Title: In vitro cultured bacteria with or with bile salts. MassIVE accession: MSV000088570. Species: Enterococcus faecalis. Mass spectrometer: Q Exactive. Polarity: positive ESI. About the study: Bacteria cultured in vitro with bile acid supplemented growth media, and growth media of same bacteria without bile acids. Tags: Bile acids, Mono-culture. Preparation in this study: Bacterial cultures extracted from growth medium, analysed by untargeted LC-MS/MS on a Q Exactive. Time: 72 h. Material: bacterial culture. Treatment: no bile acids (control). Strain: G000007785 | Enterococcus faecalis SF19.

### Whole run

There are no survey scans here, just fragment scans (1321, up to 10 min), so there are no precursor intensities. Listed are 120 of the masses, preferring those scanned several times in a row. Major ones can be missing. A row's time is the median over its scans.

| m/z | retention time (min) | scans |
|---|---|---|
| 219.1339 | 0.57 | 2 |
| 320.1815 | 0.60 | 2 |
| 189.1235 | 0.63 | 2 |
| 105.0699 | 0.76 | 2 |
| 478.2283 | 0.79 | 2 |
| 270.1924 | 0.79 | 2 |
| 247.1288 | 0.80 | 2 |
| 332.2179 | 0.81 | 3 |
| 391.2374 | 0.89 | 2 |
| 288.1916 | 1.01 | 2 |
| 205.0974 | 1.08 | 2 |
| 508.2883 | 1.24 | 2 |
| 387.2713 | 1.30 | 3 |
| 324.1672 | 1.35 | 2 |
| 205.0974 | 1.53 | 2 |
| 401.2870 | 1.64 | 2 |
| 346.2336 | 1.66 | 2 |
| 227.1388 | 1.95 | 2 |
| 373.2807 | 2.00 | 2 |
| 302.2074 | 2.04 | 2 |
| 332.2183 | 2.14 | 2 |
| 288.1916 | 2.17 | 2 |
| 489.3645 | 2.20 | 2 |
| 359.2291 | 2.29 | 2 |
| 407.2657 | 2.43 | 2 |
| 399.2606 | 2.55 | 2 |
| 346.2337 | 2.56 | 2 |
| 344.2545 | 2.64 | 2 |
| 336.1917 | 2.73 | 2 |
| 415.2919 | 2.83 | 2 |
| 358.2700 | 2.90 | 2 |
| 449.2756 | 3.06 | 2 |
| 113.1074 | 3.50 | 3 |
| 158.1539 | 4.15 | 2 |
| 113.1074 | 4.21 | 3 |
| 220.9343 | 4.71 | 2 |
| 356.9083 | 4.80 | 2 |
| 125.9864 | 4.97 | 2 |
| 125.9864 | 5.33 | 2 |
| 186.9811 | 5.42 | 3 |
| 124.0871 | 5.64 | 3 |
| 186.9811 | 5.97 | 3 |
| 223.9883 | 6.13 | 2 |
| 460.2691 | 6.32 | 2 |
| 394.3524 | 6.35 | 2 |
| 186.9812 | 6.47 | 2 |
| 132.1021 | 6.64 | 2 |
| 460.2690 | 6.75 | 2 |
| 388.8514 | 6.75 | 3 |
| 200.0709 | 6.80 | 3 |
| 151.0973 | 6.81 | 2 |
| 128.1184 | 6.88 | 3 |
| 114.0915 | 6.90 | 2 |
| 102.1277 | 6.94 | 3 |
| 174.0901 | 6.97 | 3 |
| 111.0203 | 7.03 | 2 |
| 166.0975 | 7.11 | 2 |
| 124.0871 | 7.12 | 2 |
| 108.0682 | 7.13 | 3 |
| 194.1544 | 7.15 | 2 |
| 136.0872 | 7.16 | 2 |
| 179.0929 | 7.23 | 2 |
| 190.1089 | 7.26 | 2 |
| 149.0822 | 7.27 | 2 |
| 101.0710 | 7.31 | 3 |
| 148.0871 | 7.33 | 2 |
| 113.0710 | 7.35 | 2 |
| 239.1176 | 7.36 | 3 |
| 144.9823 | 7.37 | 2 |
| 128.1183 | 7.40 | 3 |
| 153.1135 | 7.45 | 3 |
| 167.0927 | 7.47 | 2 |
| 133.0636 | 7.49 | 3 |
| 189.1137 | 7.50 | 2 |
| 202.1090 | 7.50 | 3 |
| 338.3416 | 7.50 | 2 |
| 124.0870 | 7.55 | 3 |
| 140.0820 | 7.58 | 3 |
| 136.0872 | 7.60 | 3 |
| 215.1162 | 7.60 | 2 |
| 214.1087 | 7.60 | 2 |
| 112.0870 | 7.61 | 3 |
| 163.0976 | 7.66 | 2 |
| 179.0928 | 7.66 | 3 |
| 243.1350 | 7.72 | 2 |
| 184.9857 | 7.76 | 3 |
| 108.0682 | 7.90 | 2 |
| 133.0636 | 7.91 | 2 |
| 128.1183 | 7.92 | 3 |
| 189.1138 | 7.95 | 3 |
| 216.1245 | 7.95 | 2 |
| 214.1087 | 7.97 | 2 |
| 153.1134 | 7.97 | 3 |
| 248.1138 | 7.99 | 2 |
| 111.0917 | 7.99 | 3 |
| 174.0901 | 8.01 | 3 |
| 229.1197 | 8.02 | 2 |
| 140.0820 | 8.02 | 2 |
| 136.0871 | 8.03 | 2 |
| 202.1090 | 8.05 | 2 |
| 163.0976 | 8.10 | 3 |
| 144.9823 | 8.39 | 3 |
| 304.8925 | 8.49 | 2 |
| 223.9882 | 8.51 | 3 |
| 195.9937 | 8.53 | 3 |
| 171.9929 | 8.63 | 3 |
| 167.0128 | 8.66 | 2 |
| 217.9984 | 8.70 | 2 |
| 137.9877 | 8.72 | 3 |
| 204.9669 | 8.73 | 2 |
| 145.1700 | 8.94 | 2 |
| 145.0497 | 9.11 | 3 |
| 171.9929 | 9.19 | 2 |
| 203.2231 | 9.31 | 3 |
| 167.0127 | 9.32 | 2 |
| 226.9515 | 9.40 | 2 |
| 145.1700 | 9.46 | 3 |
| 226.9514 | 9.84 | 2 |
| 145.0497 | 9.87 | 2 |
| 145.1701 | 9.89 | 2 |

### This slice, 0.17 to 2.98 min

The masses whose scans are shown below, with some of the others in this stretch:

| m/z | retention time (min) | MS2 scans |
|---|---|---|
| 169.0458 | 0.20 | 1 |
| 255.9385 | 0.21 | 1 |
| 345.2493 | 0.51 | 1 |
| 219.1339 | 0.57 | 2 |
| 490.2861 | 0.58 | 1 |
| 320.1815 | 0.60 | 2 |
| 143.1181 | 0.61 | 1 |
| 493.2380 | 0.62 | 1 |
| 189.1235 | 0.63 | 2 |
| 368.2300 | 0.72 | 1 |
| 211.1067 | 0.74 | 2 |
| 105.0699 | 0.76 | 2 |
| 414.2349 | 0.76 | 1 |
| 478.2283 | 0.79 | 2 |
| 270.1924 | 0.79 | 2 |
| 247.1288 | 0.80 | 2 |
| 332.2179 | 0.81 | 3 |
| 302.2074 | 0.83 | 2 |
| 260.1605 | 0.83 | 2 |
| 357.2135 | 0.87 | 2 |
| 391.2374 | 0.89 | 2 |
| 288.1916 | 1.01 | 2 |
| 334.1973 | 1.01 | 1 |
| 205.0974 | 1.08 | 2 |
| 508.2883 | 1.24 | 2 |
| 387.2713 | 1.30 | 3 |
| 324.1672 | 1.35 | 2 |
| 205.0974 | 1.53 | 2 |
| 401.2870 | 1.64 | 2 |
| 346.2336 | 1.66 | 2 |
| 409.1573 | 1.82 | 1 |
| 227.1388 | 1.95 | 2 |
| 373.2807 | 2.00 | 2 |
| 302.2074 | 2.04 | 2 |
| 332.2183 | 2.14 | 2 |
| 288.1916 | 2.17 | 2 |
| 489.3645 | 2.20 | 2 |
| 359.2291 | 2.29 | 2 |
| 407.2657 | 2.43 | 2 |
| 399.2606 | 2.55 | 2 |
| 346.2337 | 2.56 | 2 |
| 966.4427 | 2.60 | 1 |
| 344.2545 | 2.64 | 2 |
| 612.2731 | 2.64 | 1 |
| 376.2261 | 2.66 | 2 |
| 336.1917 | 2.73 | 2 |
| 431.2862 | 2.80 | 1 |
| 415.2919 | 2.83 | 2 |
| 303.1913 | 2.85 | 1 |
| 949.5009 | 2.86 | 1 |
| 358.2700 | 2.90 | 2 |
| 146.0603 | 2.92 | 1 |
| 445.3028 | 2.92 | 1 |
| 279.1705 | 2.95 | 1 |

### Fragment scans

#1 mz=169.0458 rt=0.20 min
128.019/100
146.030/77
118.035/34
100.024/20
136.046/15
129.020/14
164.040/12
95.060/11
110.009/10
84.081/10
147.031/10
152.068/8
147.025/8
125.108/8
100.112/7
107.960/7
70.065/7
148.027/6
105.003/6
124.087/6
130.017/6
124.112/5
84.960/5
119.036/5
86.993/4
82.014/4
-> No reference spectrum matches. Formula: undetermined.

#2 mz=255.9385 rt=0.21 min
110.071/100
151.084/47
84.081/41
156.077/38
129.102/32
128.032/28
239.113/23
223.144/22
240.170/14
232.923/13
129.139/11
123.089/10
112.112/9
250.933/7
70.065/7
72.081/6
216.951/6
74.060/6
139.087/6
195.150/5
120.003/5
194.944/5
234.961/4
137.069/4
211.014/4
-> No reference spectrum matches. Formula: undetermined.

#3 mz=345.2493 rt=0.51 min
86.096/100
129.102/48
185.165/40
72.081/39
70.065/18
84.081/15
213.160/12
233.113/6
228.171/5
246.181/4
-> [M+H]+ of C16H32N4O4; a weak lead is Lys-Val-Val, CC(C)C(NC(=O)C(NC(=O)C(N)CCCCN)C(C)C)C(=O)O or something close to it. Confidence 0.52. Likely class: Polypeptides.
Ranked candidates for C16H32N4O4 [M+H]+:
0.44 Lys-Val-Val, CC(C)C(NC(=O)C(NC(=O)C(N)CCCCN)C(C)C)C(=O)O
0.56 not listed
Peaks:
70.065: C4H8N+
72.081: C4H10N+
84.081: C5H10N+
86.096: C5H12N+
129.102: C6H13N2O+
185.165: C10H21N2O+
213.160: C11H21N2O2+
228.171: C11H22N3O2+
246.181: C11H24N3O3+ (C5H9NO lost)

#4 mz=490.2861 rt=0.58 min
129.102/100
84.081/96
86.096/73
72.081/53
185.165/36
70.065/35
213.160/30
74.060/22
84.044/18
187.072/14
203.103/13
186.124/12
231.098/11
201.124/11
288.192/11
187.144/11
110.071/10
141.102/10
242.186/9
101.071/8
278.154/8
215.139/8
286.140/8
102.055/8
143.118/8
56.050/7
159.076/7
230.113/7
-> Ion C21H40N5O8+, likely [M+H]+ of C21H39N5O8; structure open. Confidence 0.83.
Peaks:
56.050: C3H6N+
70.065: C4H8N+
72.081: C4H10N+
74.060: C3H8NO+
84.044: C4H6NO+
84.081: C5H10N+
86.096: C5H12N+
101.071: C4H9N2O+
102.055: C4H8NO2+
110.071: C5H8N3+
129.102: C6H13N2O+
141.102: C7H13N2O+
143.118: C7H15N2O+
159.076: C6H11N2O3+
185.165: C10H21N2O+
186.124: C8H16N3O2+
187.072: C7H11N2O4+
187.144: C9H19N2O2+
201.124: C9H17N2O3+
203.103: C8H15N2O4+
213.160: C11H21N2O2+
215.139: C10H19N2O3+
230.113: C9H16N3O4+
231.098: C9H15N2O5+
242.186: C12H24N3O2+
286.140: C12H20N3O5+
288.192: C13H26N3O4+

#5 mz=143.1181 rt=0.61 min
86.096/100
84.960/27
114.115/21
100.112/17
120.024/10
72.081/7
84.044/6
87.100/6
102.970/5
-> Ion C7H15N2O+, likely [M+H]+ of C7H14N2O; structure open. Confidence 0.84. Likely class: Carboxylic acids and derivatives. A better scan would help confirm this.
Peaks:
72.081: C4H10N+ (C3H5NO lost)
84.044: C4H6NO+ (C3H9N lost)
86.096: C5H12N+ (C2H3NO lost)
100.112: C6H14N+ (HNCO lost)

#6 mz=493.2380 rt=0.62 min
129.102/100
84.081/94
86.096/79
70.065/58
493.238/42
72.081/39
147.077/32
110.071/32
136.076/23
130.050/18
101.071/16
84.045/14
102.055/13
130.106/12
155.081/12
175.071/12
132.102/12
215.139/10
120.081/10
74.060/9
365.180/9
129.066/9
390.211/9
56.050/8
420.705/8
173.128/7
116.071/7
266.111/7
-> Ion C20H34N6NaO7+, likely [M+Na]+ of C20H34N6O7; structure open. Confidence 0.83. Likely class: Polypeptides. A better scan would help confirm this.
Peaks:
56.050: C3H6N+
70.065: C4H8N+
72.081: C4H10N+
74.060: C3H8NO+
84.045: C4H6NO+
84.081: C5H10N+
86.096: C5H12N+
101.071: C4H9N2O+
102.055: C4H8NO2+
110.071: C5H8N3+
116.071: C5H10NO2+
120.081: C8H10N+
129.066: C5H9N2O2+
129.102: C6H13N2O+
130.050: C5H8NO3+
132.102: C6H14NO2+
136.076: C8H10NO+
147.077: C5H11N2O3+
155.081: C7H11N2O2+
173.128: C8H17N2O2+
215.139: C10H19N2O3+
266.111: C10H17N3NaO4+
390.211: C17H29N5NaO4+
493.238: C20H34N6NaO7+ (precursor)

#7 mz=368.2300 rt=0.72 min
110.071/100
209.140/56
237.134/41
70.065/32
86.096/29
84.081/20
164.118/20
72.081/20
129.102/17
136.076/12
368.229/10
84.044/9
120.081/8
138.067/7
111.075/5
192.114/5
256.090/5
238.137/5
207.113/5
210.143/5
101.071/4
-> Ion C17H30N5O4+, likely [M+H]+ of C17H29N5O4; structure open. Confidence 0.97.
Ranked candidates for C17H29N5O4 [M+H]+:
0.17 CCC(C)C(NC(=O)C(NC(=O)C(N)Cc1cnc[nH]1)C(C)C)C(=O)O
0.06 CC(C)CC(NC(=O)C(NC(=O)C(N)Cc1cnc[nH]1)C(C)C)C(=O)O
0.77 not listed
Peaks:
70.065: C4H8N+
72.081: C4H10N+
84.044: C4H6NO+
84.081: C5H10N+
86.096: C5H12N+
101.071: C4H9N2O+
110.071: C5H8N3+
120.081: C8H10N+
129.102: C6H13N2O+
136.076: C8H10NO+
138.067: C6H8N3O+
164.118: C9H14N3+
192.114: C10H14N3O+
207.113: C11H15N2O2+
209.140: C10H17N4O+
237.134: C11H17N4O2+
368.229: C17H30N5O4+ (precursor)

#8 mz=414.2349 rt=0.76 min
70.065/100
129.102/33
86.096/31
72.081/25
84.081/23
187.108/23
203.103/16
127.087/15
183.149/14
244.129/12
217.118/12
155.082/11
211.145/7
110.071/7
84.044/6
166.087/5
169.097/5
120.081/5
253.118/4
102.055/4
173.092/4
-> Ion C18H32N5O6+, likely [M+H]+ of C18H31N5O6; structure open. Confidence 0.89.
Peaks:
70.065: C4H8N+
72.081: C4H10N+
84.044: C4H6NO+
84.081: C5H10N+
86.096: C5H12N+
102.055: C4H8NO2+
110.071: C5H8N3+
120.081: C8H10N+
127.087: C6H11N2O+
129.102: C6H13N2O+
155.082: C7H11N2O2+
166.087: C9H12NO2+
169.097: C8H13N2O2+
173.092: C7H13N2O3+
183.149: C10H19N2O+
187.108: C8H15N2O3+
203.103: C8H15N2O4+
211.145: C11H19N2O2+
217.118: C9H17N2O4+
244.129: C10H18N3O4+
253.118: C12H17N2O4+

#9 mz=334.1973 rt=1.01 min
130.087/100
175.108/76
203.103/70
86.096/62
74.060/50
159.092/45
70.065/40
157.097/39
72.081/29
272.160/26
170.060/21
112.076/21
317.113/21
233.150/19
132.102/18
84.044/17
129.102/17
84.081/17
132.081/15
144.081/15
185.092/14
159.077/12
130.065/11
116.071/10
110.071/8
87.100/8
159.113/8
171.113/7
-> [M+H]+ of C14H27N3O6; a weak lead is Thr-Thr-Leu, CC(C)CC(NC(=O)C(NC(=O)C(N)C(C)O)C(C)O)C(=O)O or something close to it. Confidence 0.51.
Ranked candidates for C14H27N3O6 [M+H]+:
0.19 Thr-Thr-Leu, CC(C)CC(NC(=O)C(NC(=O)C(N)C(C)O)C(C)O)C(=O)O
0.07 Thr-Thr-Ile, CCC(C)C(NC(=O)C(NC(=O)C(N)C(C)O)C(C)O)C(=O)O
0.74 not listed
Peaks:
70.065: C4H8N+
72.081: C4H10N+
74.060: C3H8NO+
84.044: C4H6NO+
84.081: C5H10N+
86.096: C5H12N+
110.071: C5H8N3+
112.076: C6H10NO+
116.071: C5H10NO2+
129.102: C6H13N2O+
130.065: C9H8N+
130.087: C6H12NO2+
132.081: C9H10N+
132.102: C6H14NO2+
144.081: C10H10N+
157.097: C7H13N2O2+
159.077: C6H11N2O3+
159.092: C10H11N2+
159.113: C7H15N2O2+
170.060: C11H8NO+
171.113: C8H15N2O2+
175.108: C7H15N2O3+
185.092: C8H13N2O3+
203.103: C8H15N2O4+
233.150: C10H21N2O4+
272.160: C12H22N3O4+ (C2H6O2 lost)

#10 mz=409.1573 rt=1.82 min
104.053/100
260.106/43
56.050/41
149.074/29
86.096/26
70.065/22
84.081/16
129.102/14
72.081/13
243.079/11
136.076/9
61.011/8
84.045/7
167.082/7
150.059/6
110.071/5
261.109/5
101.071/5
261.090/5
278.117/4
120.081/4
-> [M+H]+ of C15H28N4O5S2; a weak lead is Met-Gln-Met, CSCCC(N)C(=O)NC(CCC(N)=O)C(=O)NC(CCSC)C(=O)O or something close to it. Confidence 0.54. Likely class: Polypeptides.
Peaks:
56.050: C3H6N+
61.011: C2H5S+
70.065: C4H8N+
72.081: C4H10N+
84.045: C4H6NO+
84.081: C5H10N+
86.096: C5H12N+
101.071: C4H9N2O+
104.053: C4H10NS+
110.071: C5H8N3+
120.081: C8H10N+
129.102: C6H13N2O+
136.076: C8H10NO+
149.074: C5H13N2OS+
150.059: C5H12NO2S+
167.082: C8H11N2O2+
243.079: C10H15N2O3S+
260.106: C10H18N3O3S+
261.090: C10H17N2O4S+
278.117: C10H20N3O4S+

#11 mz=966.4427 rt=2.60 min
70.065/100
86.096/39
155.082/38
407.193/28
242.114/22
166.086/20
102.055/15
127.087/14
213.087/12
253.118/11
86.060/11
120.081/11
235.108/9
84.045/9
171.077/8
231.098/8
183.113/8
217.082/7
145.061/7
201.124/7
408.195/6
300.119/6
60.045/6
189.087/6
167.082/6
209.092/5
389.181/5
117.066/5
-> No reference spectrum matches. Formula: undetermined. Low-mass fragments fit 171.077 C7H11N2O3+, 167.082 C8H11N2O2+, 155.082 C7H11N2O2+, 145.061 C5H9N2O3+, 127.087 C6H11N2O+, 120.081 C8H10N+, 117.066 C4H9N2O2+, 102.055 C4H8NO2+, 86.096 C5H12N+, 86.060 C4H8NO+, 84.045 C4H6NO+, 70.065 C4H8N+, 60.045 C2H6NO+.

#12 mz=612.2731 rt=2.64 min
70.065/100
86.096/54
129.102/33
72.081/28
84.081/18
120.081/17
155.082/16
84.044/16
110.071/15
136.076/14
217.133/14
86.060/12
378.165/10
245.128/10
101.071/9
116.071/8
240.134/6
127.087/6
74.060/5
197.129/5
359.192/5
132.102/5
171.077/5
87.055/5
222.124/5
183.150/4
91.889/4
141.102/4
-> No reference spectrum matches. Formula: undetermined. Low-mass fragments fit 171.077 C7H11N2O3+, 155.082 C7H11N2O2+, 136.076 C8H10NO+, 132.102 C6H14NO2+, 129.102 C6H13N2O+, 127.087 C6H11N2O+, 120.081 C8H10N+, 116.071 C5H10NO2+, 110.071 C5H8N3+, 101.071 C4H9N2O+, 86.096 C5H12N+, 86.060 C4H8NO+, 84.081 C5H10N+, 84.044 C4H6NO+, 74.060 C3H8NO+, 72.081 C4H10N+, 70.065 C4H8N+.

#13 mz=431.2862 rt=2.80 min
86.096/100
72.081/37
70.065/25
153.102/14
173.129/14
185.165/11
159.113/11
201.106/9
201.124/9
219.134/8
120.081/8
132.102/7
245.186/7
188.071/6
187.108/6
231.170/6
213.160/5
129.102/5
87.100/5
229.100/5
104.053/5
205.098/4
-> Ion C20H39N4O6+, likely [M+H]+ of C20H38N4O6; structure open. Confidence 0.94. Likely class: Polypeptides.
Peaks:
70.065: C4H8N+
72.081: C4H10N+
86.096: C5H12N+
120.081: C8H10N+
129.102: C6H13N2O+
132.102: C6H14NO2+
153.102: C8H13N2O+
159.113: C7H15N2O2+
173.129: C8H17N2O2+
185.165: C10H21N2O+
187.108: C8H15N2O3+
188.071: C11H10NO2+
201.124: C9H17N2O3+
205.098: C11H13N2O2+
213.160: C11H21N2O2+
219.134: C9H19N2O4+
229.100: C18H13+
231.170: C11H23N2O3+
245.186: C12H25N2O3+

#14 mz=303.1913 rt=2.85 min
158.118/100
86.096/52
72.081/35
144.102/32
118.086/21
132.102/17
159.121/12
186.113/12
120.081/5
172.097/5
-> Ion C14H27N2O5+, likely [M+H]+ of C14H26N2O5; structure open. Confidence 0.98.
Peaks:
72.081: C4H10N+
86.096: C5H12N+
118.086: C5H12NO2+
120.081: C8H10N+
132.102: C6H14NO2+
144.102: C7H14NO2+
158.118: C8H16NO2+
172.097: C8H14NO3+
186.113: C9H16NO3+

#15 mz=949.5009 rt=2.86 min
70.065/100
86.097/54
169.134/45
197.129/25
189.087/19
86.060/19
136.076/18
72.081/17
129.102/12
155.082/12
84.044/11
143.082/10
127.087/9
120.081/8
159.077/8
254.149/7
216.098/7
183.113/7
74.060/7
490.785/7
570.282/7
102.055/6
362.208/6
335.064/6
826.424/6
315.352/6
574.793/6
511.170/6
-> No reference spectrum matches. Formula: undetermined. Low-mass fragments fit 169.134 C9H17N2O+, 159.077 C6H11N2O3+, 155.082 C7H11N2O2+, 143.082 C6H11N2O2+, 136.076 C8H10NO+, 129.102 C6H13N2O+, 127.087 C6H11N2O+, 120.081 C8H10N+, 102.055 C4H8NO2+, 86.097 C5H12N+, 86.060 C4H8NO+, 84.044 C4H6NO+, 74.060 C3H8NO+, 72.081 C4H10N+, 70.065 C4H8N+.

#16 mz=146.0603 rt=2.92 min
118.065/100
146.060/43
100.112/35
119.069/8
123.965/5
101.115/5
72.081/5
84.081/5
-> Composition C9H8NO+; not identified further. Confidence 1.00. Likely class: Indoles and derivatives.
Peaks:
118.065: C8H8N+ (CO lost)
146.060: C9H8NO+ (precursor)

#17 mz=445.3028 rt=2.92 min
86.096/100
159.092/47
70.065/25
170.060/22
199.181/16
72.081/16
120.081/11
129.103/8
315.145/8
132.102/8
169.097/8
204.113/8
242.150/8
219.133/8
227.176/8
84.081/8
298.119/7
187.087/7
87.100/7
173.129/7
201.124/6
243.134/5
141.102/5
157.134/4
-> Ion C21H41N4O6+, likely [M+H]+ of C21H40N4O6; structure open. A better scan would help confirm this. Confidence 0.79.
Peaks:
70.065: C4H8N+
72.081: C4H10N+
84.081: C5H10N+
86.096: C5H12N+
120.081: C8H10N+
129.103: C6H13N2O+
132.102: C6H14NO2+
141.102: C7H13N2O+
157.134: C8H17N2O+
159.092: C10H11N2+
169.097: C8H13N2O2+
170.060: C11H8NO+
173.129: C8H17N2O2+
187.087: C11H11N2O+
199.181: C11H23N2O+
201.124: C9H17N2O3+
204.113: C11H14N3O+
219.133: C9H19N2O4+
227.176: C12H23N2O2+
242.150: C11H20N3O3+
243.134: C11H19N2O4+

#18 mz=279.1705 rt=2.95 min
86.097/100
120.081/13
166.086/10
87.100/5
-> Composition C15H23N2O3+; not identified further. Confidence 1.00. Likely class: Carboxylic acids and derivatives. Possibly formed in the source.
Peaks:
86.097: C5H12N+
120.081: C8H10N+
166.086: C9H12NO2+

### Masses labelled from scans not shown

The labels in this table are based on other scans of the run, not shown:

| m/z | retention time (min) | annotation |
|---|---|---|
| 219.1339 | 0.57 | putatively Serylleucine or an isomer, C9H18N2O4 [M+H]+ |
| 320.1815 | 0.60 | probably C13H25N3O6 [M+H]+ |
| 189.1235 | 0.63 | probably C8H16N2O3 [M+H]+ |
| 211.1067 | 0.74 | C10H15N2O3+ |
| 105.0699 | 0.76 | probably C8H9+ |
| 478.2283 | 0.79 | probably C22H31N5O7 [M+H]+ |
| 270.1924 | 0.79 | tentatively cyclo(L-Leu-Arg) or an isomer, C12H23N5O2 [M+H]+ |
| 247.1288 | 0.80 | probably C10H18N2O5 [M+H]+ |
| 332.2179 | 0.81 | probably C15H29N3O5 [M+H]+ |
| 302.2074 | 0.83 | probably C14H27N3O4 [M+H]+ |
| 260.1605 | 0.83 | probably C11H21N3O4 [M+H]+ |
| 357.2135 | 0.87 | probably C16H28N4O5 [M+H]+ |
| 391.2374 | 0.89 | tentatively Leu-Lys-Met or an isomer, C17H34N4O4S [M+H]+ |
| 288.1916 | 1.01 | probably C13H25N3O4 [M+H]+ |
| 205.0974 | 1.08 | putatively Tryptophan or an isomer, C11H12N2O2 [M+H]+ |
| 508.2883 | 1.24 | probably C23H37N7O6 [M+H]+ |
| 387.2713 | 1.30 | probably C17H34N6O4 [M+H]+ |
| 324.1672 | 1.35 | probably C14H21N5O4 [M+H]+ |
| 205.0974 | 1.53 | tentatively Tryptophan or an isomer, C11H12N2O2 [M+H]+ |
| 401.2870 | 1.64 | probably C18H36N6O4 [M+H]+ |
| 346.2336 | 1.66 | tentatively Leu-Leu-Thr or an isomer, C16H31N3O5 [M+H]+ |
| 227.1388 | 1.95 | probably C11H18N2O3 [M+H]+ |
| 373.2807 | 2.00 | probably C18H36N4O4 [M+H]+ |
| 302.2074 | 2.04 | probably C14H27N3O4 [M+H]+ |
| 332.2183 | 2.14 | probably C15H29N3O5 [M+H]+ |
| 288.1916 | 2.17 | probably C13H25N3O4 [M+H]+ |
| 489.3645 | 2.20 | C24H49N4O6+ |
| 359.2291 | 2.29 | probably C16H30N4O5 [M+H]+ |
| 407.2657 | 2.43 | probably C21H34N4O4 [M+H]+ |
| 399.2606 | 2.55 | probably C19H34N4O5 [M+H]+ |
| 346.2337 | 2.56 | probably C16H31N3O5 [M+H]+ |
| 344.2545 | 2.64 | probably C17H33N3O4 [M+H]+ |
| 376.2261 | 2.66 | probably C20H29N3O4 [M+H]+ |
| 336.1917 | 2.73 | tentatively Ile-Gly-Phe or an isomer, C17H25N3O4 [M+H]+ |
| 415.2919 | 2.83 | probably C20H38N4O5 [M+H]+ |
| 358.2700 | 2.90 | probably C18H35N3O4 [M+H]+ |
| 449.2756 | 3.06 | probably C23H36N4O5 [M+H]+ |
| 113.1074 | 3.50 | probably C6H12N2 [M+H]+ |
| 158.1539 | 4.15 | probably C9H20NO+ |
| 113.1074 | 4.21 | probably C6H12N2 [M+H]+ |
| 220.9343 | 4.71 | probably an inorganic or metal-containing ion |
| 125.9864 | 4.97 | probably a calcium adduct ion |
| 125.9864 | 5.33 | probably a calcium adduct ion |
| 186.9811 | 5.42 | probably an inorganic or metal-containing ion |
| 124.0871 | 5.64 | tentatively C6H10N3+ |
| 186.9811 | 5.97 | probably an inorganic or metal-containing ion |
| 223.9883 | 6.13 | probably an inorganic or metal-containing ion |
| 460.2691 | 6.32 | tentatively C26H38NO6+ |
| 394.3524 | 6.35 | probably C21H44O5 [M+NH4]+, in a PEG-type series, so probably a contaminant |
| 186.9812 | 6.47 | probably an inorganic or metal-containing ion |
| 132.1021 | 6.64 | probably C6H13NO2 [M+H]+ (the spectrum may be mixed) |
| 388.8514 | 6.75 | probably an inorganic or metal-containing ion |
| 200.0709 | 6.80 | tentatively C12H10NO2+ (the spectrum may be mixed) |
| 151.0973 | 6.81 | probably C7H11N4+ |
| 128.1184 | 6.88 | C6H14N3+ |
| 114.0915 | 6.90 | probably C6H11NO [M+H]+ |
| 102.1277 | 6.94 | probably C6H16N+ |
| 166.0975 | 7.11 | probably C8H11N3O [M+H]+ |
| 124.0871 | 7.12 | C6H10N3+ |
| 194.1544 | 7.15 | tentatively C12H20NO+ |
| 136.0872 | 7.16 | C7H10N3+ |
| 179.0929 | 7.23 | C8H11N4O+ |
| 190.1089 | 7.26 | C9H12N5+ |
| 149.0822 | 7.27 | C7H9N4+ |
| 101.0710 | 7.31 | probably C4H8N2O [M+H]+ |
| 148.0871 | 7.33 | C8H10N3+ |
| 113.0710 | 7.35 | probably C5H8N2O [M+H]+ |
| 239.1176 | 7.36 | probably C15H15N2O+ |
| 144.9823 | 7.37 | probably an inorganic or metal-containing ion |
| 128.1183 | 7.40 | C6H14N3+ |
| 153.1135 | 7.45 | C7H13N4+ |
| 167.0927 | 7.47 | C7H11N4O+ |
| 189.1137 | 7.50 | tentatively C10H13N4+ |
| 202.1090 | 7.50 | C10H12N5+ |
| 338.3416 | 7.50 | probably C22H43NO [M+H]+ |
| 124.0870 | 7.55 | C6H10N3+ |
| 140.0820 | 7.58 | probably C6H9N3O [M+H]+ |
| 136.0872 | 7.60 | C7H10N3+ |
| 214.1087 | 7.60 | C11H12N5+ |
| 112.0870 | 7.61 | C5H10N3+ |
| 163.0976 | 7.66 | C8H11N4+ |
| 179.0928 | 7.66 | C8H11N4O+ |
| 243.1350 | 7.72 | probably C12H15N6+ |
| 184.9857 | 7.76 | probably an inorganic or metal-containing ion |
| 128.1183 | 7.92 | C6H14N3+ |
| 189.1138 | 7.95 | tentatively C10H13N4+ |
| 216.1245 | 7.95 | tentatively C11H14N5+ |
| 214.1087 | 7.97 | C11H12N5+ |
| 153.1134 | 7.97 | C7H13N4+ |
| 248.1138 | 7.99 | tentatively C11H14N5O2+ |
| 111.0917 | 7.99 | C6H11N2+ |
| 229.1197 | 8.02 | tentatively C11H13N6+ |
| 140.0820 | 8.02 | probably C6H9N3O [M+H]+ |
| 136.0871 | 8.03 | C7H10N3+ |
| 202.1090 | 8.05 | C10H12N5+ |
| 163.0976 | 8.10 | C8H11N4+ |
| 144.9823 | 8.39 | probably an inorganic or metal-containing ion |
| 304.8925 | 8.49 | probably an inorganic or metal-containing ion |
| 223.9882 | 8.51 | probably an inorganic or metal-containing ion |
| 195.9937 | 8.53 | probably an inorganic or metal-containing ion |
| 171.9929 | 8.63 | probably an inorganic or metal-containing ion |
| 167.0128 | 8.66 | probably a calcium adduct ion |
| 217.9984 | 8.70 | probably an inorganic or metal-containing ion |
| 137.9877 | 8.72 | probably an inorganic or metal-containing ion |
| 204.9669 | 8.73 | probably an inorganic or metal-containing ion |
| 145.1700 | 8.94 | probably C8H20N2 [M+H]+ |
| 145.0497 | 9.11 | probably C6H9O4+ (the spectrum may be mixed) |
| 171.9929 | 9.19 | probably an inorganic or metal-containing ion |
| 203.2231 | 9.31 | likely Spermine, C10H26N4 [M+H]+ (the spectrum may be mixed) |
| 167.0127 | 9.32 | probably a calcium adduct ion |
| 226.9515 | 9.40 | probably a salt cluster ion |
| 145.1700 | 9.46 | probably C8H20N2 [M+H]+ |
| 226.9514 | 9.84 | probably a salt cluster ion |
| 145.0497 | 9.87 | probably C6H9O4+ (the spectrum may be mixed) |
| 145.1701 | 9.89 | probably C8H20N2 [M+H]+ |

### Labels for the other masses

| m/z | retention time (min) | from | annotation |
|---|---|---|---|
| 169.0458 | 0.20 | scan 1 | unknown |
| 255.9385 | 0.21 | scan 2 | unknown |
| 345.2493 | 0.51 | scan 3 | tentatively Lys-Val-Val or an isomer, C16H32N4O4 [M+H]+ |
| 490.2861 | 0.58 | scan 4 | probably C21H39N5O8 [M+H]+ |
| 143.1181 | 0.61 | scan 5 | probably C7H14N2O [M+H]+ |
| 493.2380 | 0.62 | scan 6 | probably C20H34N6O7 [M+Na]+ |
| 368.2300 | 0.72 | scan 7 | probably C17H29N5O4 [M+H]+ |
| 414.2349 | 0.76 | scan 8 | probably C18H31N5O6 [M+H]+ |
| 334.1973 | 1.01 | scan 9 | tentatively Thr-Thr-Leu or an isomer, C14H27N3O6 [M+H]+ |
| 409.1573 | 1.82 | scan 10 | tentatively Met-Gln-Met or an isomer, C15H28N4O5S2 [M+H]+ |
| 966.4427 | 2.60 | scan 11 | unknown |
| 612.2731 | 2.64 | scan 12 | unknown |
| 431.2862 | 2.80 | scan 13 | probably C20H38N4O6 [M+H]+ |
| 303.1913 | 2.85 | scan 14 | probably C14H26N2O5 [M+H]+ |
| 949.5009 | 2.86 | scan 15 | unknown |
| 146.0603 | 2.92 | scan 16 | C9H8NO+ |
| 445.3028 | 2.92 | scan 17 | probably C21H40N4O6 [M+H]+ |
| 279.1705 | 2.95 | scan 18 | C15H23N2O3+ |
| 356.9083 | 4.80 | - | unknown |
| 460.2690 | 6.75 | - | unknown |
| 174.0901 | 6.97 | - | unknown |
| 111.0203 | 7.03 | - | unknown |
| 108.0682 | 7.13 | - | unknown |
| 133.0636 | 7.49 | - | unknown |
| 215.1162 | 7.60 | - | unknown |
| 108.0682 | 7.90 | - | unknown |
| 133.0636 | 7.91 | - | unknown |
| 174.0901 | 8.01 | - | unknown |